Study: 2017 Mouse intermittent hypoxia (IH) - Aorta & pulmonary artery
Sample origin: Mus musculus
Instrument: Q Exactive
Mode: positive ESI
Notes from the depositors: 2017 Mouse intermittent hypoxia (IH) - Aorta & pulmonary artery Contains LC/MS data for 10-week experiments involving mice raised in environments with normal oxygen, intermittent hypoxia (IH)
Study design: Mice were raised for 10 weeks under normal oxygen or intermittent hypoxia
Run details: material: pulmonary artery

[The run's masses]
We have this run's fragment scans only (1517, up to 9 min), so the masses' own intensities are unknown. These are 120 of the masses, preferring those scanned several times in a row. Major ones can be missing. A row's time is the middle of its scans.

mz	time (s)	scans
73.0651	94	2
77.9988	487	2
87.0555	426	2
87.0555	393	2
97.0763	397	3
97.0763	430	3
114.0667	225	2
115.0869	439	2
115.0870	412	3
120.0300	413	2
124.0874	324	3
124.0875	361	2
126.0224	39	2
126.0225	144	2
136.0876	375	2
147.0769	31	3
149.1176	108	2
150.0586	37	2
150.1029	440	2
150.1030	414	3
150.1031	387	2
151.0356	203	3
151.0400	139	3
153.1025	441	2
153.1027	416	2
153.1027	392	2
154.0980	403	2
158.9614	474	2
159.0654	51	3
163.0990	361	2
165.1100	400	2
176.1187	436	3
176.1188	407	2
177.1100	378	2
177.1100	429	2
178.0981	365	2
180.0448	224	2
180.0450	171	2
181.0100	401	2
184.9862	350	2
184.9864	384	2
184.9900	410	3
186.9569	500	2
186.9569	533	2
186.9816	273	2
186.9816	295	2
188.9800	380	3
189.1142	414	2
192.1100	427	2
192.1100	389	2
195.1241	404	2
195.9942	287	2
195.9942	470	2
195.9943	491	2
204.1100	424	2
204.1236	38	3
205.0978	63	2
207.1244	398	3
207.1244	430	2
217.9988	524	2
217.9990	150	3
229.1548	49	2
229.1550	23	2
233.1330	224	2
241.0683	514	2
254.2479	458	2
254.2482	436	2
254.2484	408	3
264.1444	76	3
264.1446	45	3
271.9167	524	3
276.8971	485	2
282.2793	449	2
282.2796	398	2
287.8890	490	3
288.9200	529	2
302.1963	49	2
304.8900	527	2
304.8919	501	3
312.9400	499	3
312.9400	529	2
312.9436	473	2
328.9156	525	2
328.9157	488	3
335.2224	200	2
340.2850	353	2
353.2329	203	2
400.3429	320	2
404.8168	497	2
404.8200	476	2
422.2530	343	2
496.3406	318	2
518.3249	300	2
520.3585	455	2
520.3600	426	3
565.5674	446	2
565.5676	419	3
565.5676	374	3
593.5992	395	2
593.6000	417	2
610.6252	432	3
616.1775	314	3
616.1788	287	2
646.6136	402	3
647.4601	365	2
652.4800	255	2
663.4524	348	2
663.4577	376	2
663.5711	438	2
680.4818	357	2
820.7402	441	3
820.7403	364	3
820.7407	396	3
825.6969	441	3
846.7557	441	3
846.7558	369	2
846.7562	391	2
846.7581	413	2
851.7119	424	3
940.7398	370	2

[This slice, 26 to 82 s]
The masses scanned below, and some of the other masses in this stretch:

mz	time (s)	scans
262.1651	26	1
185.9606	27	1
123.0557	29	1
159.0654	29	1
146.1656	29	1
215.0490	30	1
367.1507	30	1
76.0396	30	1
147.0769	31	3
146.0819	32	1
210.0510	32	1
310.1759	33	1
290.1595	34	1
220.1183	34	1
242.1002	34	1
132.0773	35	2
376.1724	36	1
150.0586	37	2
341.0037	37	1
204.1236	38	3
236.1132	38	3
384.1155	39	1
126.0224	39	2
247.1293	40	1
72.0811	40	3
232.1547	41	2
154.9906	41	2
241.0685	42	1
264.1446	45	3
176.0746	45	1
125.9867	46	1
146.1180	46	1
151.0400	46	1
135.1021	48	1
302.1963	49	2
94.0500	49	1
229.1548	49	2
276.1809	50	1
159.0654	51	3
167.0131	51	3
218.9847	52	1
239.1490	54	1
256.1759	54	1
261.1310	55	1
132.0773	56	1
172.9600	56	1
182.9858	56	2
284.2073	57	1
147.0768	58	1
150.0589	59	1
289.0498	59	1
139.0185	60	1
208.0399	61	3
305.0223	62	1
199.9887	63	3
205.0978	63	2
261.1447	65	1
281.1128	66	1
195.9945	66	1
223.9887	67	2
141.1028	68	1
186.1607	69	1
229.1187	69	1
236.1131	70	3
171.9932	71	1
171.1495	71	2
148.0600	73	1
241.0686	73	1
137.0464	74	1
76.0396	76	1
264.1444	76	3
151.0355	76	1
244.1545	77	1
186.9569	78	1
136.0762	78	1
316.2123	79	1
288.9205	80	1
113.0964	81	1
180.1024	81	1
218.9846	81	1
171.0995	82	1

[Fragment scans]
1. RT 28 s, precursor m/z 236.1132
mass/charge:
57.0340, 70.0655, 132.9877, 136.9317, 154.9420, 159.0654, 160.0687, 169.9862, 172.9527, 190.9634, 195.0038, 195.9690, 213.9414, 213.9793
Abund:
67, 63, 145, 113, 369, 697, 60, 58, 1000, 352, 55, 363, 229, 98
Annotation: Composition C9H18NO6+; not identified further. Much of the strong signal is not assigned to this ion.

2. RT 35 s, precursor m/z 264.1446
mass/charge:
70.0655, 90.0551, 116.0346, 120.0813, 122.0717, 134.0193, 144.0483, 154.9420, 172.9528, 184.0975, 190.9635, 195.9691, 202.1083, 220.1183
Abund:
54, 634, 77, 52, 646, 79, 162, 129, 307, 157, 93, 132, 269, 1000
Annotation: Best ion formula, uncertain: C11H22NO6+. This spectrum alone may not be enough to confirm it.
Peak formulas, by exact mass:
  184.0975: C9H14NO3+
  202.1083: C9H16NO4+ (C2H6O2 lost)
  220.1183: C9H18NO5+ (C2H4O lost)

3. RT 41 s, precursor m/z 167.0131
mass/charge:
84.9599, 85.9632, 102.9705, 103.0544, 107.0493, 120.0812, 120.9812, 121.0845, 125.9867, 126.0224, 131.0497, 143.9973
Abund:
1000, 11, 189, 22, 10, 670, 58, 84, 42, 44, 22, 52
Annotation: Probably not a sample metabolite as such: calcium adduct ion, CaC5H7N2O2+.

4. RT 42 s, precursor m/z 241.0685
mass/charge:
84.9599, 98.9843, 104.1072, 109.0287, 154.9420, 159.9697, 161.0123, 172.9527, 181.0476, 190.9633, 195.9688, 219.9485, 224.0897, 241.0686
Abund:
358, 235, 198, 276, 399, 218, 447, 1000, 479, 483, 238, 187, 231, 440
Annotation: Precursor loses C2H4O2 to 181.0476.

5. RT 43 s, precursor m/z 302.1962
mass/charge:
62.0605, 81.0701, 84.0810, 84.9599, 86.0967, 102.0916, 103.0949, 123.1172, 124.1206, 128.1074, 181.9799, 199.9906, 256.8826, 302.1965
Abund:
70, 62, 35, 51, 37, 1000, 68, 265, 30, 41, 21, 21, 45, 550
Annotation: [M+H]+ of C15H27NO5; best candidate, uncertain: CC1(C)CC(OC(=O)CCC(=O)O)CC(C)(C)N1CCO.
Ranked candidates for C15H27NO5 [M+H]+:
  CC1(C)CC(OC(=O)CCC(=O)O)CC(C)(C)N1CCO (65%)
  CC1(C)CC(O)CC(C)(C)N1CCOC(=O)CCC(=O)O (5%)
  CCON1C(C)(C)CC(OC(=O)CCC(=O)O)CC1(C)C (4%)
  CC(O)N1C(C)(C)CC(OC(=O)CCC(=O)O)CC1(C)C (3%)
  something else (23%)
Peak formulas, by exact mass:
  62.0605: C2H8NO+
  81.0701: C6H9+
  102.0916: C5H12NO+
  123.1172: C9H15+ (C6H13NO5 lost)
  128.1074: C7H14NO+ (C8H14O4 lost)
  302.1965: C15H28NO5+ (precursor)

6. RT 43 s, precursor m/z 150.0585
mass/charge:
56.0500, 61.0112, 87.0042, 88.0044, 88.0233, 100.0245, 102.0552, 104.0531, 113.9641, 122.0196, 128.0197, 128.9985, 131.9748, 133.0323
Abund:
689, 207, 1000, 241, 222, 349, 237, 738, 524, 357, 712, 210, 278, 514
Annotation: Composition C5H12NO2S+; not identified further. Much of the strong signal is not assigned to this ion.

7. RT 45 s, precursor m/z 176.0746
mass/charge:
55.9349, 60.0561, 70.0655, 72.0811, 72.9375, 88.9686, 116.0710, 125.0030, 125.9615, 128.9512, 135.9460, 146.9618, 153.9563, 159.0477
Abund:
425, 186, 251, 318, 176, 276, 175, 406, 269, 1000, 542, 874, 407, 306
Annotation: Best ion formula, uncertain: C7H14NO2S+. This spectrum alone may not be enough to confirm it. Much of the strong signal is not assigned to this ion.

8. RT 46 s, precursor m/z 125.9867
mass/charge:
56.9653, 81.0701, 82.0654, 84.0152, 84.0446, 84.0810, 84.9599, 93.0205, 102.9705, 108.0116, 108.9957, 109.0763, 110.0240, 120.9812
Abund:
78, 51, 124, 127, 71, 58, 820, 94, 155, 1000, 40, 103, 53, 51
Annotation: Unknown.

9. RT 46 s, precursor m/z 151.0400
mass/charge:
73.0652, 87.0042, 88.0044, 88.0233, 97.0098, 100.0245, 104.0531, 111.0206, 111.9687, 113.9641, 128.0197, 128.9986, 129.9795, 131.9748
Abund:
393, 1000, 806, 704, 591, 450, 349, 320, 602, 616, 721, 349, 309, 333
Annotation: By mass alone: 73.0652 C4H9O+.

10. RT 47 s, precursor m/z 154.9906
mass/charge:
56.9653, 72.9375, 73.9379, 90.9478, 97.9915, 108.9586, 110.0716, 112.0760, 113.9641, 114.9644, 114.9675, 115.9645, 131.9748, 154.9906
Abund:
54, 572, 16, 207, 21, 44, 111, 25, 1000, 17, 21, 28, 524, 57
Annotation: Reads as inorganic or metal-containing ion.

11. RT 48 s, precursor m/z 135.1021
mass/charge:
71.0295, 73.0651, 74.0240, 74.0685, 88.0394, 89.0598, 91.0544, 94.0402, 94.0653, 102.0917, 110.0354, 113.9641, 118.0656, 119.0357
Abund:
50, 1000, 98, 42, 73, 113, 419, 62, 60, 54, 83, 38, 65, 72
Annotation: Best ion formula, uncertain: C6H15O3+. This spectrum alone may not be enough to confirm it.
Ranked candidates for C6H14O3 [M+H]+:
  2-(2-Ethoxyethoxy)ethanol, CCOCCOCCO (47%)
  something else (53%)
Peak formulas, by exact mass:
  73.0651: C4H9O+ (C2H6O2 lost)
  89.0598: C4H9O2+ (C2H6O lost)

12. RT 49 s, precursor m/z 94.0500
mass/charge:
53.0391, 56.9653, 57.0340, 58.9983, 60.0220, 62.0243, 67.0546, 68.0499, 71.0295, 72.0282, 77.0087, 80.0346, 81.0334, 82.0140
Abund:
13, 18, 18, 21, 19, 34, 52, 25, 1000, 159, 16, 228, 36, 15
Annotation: Best ion formula, uncertain: C2H8NO3+. Another ion of the same compound would help confirm this. Much of the strong signal is not assigned to this ion.

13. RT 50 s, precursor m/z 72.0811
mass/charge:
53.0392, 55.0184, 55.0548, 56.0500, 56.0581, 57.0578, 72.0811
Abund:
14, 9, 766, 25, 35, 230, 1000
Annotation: Best ion formula, uncertain: C4H10N+.
Peak formulas, by exact mass:
  55.0548: C4H7+ (NH3 lost)
  72.0811: C4H10N+ (precursor)

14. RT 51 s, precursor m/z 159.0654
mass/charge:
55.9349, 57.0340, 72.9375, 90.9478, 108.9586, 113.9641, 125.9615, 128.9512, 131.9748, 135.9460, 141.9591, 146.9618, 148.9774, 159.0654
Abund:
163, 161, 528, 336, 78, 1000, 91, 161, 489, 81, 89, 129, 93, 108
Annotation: Composition C7H11O4+; not identified further. Possibly formed in the source. Much of the strong signal is not assigned to this ion.

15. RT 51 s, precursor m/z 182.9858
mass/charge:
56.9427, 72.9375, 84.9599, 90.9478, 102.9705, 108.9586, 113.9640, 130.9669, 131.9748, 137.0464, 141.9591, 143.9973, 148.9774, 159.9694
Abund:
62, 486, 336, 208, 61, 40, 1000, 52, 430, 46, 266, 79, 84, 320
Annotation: Reads as inorganic or metal-containing ion.

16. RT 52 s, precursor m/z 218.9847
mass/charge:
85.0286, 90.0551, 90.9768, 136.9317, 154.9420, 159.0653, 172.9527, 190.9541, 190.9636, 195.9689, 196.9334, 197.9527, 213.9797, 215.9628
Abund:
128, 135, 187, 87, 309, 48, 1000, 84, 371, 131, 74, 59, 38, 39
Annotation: Reads as inorganic or metal-containing ion.

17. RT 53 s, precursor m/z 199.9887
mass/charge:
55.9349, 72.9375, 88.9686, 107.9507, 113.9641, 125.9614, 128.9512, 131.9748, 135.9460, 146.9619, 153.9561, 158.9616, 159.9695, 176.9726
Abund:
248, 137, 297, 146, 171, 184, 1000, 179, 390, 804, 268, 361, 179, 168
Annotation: Reads as inorganic or metal-containing ion.

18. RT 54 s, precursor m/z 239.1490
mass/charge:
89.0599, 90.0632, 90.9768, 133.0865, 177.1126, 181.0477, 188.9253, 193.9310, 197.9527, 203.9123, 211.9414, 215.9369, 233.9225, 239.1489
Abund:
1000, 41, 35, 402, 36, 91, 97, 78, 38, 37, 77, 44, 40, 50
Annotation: [M+H]+ of C10H22O6; best candidate, uncertain: pentaethylene glycol, OCCOCCOCCOCCOCCO. Likely class: Organooxygen compounds.
Ranked candidates for C10H22O6 [M+H]+:
  pentaethylene glycol, OCCOCCOCCOCCOCCO (53%)
  something else (47%)
Peak formulas, by exact mass:
  89.0599: C4H9O2+ (C6H14O4 lost)
  133.0865: C6H13O3+ (C4H10O3 lost)
  239.1489: C10H23O6+ (precursor)

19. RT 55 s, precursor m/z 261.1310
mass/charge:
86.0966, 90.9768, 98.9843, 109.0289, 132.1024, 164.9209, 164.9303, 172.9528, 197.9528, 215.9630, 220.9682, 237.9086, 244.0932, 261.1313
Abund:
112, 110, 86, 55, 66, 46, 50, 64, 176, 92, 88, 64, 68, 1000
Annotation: Comes out with scan 18, and together they fit one molecule, C10H22O6, as [M+H]+ there and [M+Na]+ here. From this scan alone: By mass alone: 132.1024 C6H14NO2+, 86.0966 C5H12N+.

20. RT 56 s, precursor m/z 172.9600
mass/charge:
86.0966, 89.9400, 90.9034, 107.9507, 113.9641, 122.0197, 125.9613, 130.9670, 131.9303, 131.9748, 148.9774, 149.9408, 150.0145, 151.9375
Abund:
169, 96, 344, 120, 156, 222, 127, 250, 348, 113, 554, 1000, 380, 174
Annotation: Reads as inorganic or metal-containing ion.

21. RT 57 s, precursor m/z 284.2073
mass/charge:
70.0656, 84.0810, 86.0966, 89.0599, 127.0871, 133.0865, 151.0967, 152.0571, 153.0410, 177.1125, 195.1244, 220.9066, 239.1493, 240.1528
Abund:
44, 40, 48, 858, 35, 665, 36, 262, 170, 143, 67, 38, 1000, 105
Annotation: Best ion formula, uncertain: C12H30NO6+.
Ranked candidates for C12H26O6 [M+NH4]+:
  3,6,9,12,15-Pentaoxaheptadecan-1-ol, CCOCCOCCOCCOCCOCCO (26%)
  something else (74%)
Peak formulas, by exact mass:
  89.0599: C4H9O2+
  133.0865: C6H13O3+
  239.1493: C10H23O6+ (C2H7N lost)

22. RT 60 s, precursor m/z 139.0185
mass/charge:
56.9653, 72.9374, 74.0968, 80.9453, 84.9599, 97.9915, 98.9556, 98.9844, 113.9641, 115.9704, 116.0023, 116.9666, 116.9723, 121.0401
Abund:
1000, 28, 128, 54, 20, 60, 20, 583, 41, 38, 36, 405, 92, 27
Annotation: Probably not a sample metabolite as such: calcium adduct ion, CaC4H7N2O+.

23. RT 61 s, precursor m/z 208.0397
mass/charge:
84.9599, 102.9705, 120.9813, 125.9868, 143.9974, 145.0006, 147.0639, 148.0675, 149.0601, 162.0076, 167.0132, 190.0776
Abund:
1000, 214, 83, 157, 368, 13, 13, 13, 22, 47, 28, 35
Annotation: Probably not a sample metabolite as such: calcium adduct ion, CaC7H10N3O2+.

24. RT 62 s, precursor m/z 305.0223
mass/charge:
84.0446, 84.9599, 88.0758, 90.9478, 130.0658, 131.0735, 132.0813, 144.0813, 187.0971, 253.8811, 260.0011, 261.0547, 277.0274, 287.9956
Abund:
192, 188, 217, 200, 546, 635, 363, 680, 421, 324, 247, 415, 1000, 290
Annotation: Precursor loses NH3 to 287.9956, CO to 277.0274, CH3NO to 260.0011. By mass alone: 130.0658 C9H8N+, 88.0758 C4H10NO+, 84.0446 C4H6NO+.

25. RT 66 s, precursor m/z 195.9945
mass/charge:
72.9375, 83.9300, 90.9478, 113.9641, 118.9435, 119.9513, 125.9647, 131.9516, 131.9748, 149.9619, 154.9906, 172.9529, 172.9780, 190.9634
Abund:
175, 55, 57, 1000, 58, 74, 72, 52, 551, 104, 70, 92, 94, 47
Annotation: Reads as inorganic or metal-containing ion.

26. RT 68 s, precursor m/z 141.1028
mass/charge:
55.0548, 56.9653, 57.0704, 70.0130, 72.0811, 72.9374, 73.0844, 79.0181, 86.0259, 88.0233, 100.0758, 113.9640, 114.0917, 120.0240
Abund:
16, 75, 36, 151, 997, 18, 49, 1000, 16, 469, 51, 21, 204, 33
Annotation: C7H13N2O+; most likely C7H12N2O as [M+H]+. No structure assigned. Much of the strong signal is not assigned to this ion.

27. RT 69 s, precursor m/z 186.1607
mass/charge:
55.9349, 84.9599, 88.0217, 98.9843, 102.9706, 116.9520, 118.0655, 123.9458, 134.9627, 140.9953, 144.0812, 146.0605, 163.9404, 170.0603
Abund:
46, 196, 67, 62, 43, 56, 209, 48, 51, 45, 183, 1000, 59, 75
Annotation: Unknown.

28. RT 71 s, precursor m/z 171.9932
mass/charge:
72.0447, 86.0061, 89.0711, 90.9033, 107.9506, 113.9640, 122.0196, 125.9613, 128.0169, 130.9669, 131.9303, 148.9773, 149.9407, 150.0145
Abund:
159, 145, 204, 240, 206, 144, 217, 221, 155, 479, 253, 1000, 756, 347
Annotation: Reads as inorganic or metal-containing ion.

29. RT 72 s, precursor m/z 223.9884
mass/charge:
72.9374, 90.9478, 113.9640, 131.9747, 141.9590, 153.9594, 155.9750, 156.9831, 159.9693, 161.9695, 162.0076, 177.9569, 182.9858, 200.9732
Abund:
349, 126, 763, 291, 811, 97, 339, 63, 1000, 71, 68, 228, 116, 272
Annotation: Reads as inorganic or metal-containing ion.

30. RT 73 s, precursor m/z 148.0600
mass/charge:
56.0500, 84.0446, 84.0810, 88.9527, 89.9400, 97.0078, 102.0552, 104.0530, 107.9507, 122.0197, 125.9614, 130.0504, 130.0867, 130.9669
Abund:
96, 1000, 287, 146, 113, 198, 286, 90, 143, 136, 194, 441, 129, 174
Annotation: [M+H]+ of C5H9NO4, probably glutamic acid, NC(CCC(=O)O)C(=O)O.
Ranked candidates for C5H9NO4 [M+H]+:
  glutamic acid, NC(CCC(=O)O)C(=O)O (71%)
  4-amino-4-formyloxybutanoic acid, NC(CCC(=O)O)OC=O (6%)
  something else (23%)
Peak formulas, by exact mass:
  56.0500: C3H6N+ (C2H4O4 lost)
  84.0446: C4H6NO+ (CH2O2 + H2O lost)
  102.0552: C4H8NO2+ (CH2O2 lost)
  130.0504: C5H8NO3+ (H2O lost)

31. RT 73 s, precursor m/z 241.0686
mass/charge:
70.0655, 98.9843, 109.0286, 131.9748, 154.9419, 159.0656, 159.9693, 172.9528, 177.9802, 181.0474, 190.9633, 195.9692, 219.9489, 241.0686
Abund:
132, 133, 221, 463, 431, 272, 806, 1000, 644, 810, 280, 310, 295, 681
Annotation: Precursor loses C2H4O2 to 181.0474. By mass alone: 159.0656 C7H11O4+, 70.0655 C4H8N+.

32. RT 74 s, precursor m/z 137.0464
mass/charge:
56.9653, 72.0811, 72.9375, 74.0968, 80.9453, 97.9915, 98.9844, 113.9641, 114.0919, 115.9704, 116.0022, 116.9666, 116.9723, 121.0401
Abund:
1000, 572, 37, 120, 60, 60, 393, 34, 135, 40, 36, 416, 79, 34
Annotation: Best ion formula, uncertain: C5H5N4O+. This spectrum alone may not be enough to confirm it. Much of the strong signal is not assigned to this ion.

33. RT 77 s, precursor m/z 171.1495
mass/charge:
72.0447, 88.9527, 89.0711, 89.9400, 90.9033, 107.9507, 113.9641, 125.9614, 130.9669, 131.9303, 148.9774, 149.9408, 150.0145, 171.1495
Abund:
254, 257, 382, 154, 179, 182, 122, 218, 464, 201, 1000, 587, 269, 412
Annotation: Best ion formula, uncertain: C9H19N2O+. Much of the strong signal is not assigned to this ion.

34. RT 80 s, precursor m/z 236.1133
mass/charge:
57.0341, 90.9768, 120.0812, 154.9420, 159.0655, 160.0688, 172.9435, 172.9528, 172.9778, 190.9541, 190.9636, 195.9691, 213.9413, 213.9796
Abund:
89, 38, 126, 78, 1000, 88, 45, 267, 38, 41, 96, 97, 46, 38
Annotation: [M+NH4]+ of C9H14O6, probably triacetin, CC(=O)OCC(COC(C)=O)OC(C)=O.
Ranked candidates for C9H14O6 [M+NH4]+:
  triacetin, CC(=O)OCC(COC(C)=O)OC(C)=O (72%)
  1,1-diacetyloxypropan-2-yl acetate, CC(=O)OC(C)C(OC(C)=O)OC(C)=O (5%)
  (5-acetyloxy-1,4-dioxan-2-yl)methyl acetate, CC(=O)OCC1COC(OC(C)=O)CO1 (3%)
  3,3-diacetyloxypropyl acetate, CC(=O)OCCC(OC(C)=O)OC(C)=O (3%)
  something else (17%)
Peak formulas, by exact mass:
  57.0341: C3H5O+ (C6H13NO5 lost)
  159.0655: C7H11O4+ (C2H7NO2 lost)

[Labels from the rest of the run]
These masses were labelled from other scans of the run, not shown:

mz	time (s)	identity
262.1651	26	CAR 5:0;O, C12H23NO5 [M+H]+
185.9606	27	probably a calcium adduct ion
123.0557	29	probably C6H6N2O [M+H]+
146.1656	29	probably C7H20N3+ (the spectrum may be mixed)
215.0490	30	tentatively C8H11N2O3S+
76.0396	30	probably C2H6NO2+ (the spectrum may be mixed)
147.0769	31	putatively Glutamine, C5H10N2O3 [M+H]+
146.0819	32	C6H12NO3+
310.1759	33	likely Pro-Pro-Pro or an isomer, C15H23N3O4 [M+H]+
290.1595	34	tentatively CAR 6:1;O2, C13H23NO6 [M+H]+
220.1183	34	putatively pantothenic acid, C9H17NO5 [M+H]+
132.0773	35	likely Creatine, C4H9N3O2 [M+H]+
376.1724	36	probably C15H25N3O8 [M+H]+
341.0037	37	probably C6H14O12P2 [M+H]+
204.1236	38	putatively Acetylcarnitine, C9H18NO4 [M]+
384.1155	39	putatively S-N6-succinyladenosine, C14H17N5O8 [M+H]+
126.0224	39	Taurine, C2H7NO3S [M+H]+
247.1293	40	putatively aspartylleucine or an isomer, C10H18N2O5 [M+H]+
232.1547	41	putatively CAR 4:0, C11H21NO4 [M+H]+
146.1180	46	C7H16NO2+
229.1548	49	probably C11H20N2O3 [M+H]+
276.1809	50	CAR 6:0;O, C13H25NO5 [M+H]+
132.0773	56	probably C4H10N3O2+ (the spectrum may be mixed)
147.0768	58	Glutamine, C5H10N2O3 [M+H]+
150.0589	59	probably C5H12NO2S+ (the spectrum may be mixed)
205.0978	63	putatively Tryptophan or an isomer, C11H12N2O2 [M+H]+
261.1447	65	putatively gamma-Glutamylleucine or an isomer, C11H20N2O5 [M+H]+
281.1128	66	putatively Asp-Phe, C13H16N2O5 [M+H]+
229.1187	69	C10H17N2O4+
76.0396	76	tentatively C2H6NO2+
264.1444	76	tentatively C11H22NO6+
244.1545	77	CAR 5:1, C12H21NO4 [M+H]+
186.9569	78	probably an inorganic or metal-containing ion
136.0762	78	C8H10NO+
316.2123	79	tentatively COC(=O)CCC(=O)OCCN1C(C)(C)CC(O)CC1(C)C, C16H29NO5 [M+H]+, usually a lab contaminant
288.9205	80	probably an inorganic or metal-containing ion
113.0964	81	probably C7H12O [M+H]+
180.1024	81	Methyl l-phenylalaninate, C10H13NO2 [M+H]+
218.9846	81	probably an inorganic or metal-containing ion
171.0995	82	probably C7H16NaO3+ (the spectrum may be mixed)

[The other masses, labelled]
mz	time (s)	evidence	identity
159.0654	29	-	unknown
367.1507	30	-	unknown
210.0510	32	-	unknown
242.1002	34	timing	probably [M+Na]+ of the molecule that gives 220.1183 (putatively pantothenic acid)
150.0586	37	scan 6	probably C5H12NO2S+ (the spectrum may be mixed)
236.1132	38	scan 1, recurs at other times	probably C9H18NO6+ (the spectrum may be mixed) (perhaps background, or a peak's tail)
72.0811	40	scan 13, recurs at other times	tentatively C4H10N+ (perhaps background, or a peak's tail)
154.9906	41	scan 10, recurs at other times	probably an inorganic or metal-containing ion (perhaps background, or a peak's tail)
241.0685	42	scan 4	unknown
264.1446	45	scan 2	tentatively C11H22NO6+
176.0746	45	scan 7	tentatively C7H14NO2S+ (the spectrum may be mixed)
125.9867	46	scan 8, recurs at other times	unknown (perhaps background, or a peak's tail)
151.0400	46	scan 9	unknown
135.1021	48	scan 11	tentatively C6H15O3+
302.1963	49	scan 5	tentatively CC1(C)CC(OC(=O)CCC(=O)O)CC(C)(C)N1CCO, C15H27NO5 [M+H]+, usually a lab contaminant
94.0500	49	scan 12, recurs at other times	tentatively C2H8NO3+ (the spectrum may be mixed) (perhaps background, or a peak's tail)
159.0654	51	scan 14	probably C7H11O4+ (the spectrum may be mixed)
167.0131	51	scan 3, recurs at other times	probably a calcium adduct ion (perhaps background, or a peak's tail)
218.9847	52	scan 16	probably an inorganic or metal-containing ion
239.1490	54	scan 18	tentatively pentaethylene glycol, C10H22O6 [M+H]+, usually a lab contaminant
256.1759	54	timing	probably [M+NH4]+ of the molecule that gives 239.1490 (tentatively pentaethylene glycol), usually a lab contaminant
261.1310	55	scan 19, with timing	probably [M+Na]+ of the molecule that gives 239.1490 (tentatively pentaethylene glycol), usually a lab contaminant
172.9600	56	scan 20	probably an inorganic or metal-containing ion
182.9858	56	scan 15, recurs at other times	probably an inorganic or metal-containing ion (perhaps background, or a peak's tail)
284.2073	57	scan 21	tentatively C12H30NO6+
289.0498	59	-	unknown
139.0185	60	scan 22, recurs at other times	probably a calcium adduct ion (perhaps background, or a peak's tail)
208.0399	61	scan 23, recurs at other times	probably a calcium adduct ion (perhaps background, or a peak's tail)
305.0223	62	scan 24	unknown
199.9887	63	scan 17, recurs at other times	probably an inorganic or metal-containing ion (perhaps background, or a peak's tail)
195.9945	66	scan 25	probably an inorganic or metal-containing ion
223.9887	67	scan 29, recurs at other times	probably an inorganic or metal-containing ion (perhaps background, or a peak's tail)
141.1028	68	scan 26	probably C7H12N2O [M+H]+ (the spectrum may be mixed)
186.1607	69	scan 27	unknown
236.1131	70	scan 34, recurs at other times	likely triacetin, C9H14O6 [M+NH4]+ (perhaps background, or a peak's tail)
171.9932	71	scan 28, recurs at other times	probably an inorganic or metal-containing ion (perhaps background, or a peak's tail)
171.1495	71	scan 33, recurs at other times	tentatively C9H19N2O+ (the spectrum may be mixed) (perhaps background, or a peak's tail)
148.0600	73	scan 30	likely glutamic acid, C5H9NO4 [M+H]+
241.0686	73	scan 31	unknown
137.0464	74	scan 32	tentatively C5H5N4O+ (the spectrum may be mixed)
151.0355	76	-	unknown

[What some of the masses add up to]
- At 34 s, 2 masses probably come from one molecule, putatively pantothenic acid (C9H17NO5): 220.1183 [M+H]+ and 242.1002 [M+Na]+.
- At 54 s, 3 masses probably come from one molecule, tentatively pentaethylene glycol (C10H22O6), usually a lab contaminant: 239.1490 [M+H]+, 261.1310 [M+Na]+ and 256.1759 [M+NH4]+.